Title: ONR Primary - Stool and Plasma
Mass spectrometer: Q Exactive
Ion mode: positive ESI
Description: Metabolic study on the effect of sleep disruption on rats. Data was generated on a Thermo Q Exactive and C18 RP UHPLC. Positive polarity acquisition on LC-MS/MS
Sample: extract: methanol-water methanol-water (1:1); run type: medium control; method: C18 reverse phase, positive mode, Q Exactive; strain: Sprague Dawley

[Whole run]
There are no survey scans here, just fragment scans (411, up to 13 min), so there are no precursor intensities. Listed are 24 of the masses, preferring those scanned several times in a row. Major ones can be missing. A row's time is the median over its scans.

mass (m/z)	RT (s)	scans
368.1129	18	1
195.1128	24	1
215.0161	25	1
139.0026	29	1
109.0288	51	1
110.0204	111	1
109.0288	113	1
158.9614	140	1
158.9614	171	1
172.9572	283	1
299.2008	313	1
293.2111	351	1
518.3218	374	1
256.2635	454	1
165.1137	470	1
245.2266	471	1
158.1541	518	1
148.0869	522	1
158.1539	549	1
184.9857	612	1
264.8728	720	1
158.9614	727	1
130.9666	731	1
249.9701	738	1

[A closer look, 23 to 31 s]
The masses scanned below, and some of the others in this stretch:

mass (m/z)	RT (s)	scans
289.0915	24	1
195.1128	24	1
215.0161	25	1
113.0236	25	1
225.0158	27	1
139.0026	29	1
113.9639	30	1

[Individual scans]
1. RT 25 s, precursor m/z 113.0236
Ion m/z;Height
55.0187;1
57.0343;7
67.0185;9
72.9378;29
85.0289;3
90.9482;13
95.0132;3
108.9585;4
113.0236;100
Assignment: Best ion formula, uncertain: C5H5O3+.

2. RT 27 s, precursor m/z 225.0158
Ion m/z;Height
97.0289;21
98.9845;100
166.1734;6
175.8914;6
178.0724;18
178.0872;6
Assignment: Ion formula C6H10O7P+; adduct and structure open. This scan alone may not settle the call. (p = 0.95).
Fragment ions: 98.9845 = H4O4P+ (C6H6O3 lost); 97.0289 = C5H5O2+ (CH5O5P lost)

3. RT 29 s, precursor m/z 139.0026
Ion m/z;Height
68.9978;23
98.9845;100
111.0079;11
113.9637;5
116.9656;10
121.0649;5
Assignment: Best ion formula, uncertain: C6H3O4+. Much of the strong signal is not assigned to this ion.

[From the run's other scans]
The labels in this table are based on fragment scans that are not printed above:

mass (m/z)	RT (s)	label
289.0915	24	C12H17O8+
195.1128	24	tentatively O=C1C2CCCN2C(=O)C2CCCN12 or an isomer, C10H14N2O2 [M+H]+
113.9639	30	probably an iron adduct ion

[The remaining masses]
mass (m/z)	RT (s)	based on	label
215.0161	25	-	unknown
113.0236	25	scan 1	tentatively C5H5O3+
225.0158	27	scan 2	probably C6H10O7P+
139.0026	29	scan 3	tentatively C6H3O4+ (the spectrum may be mixed)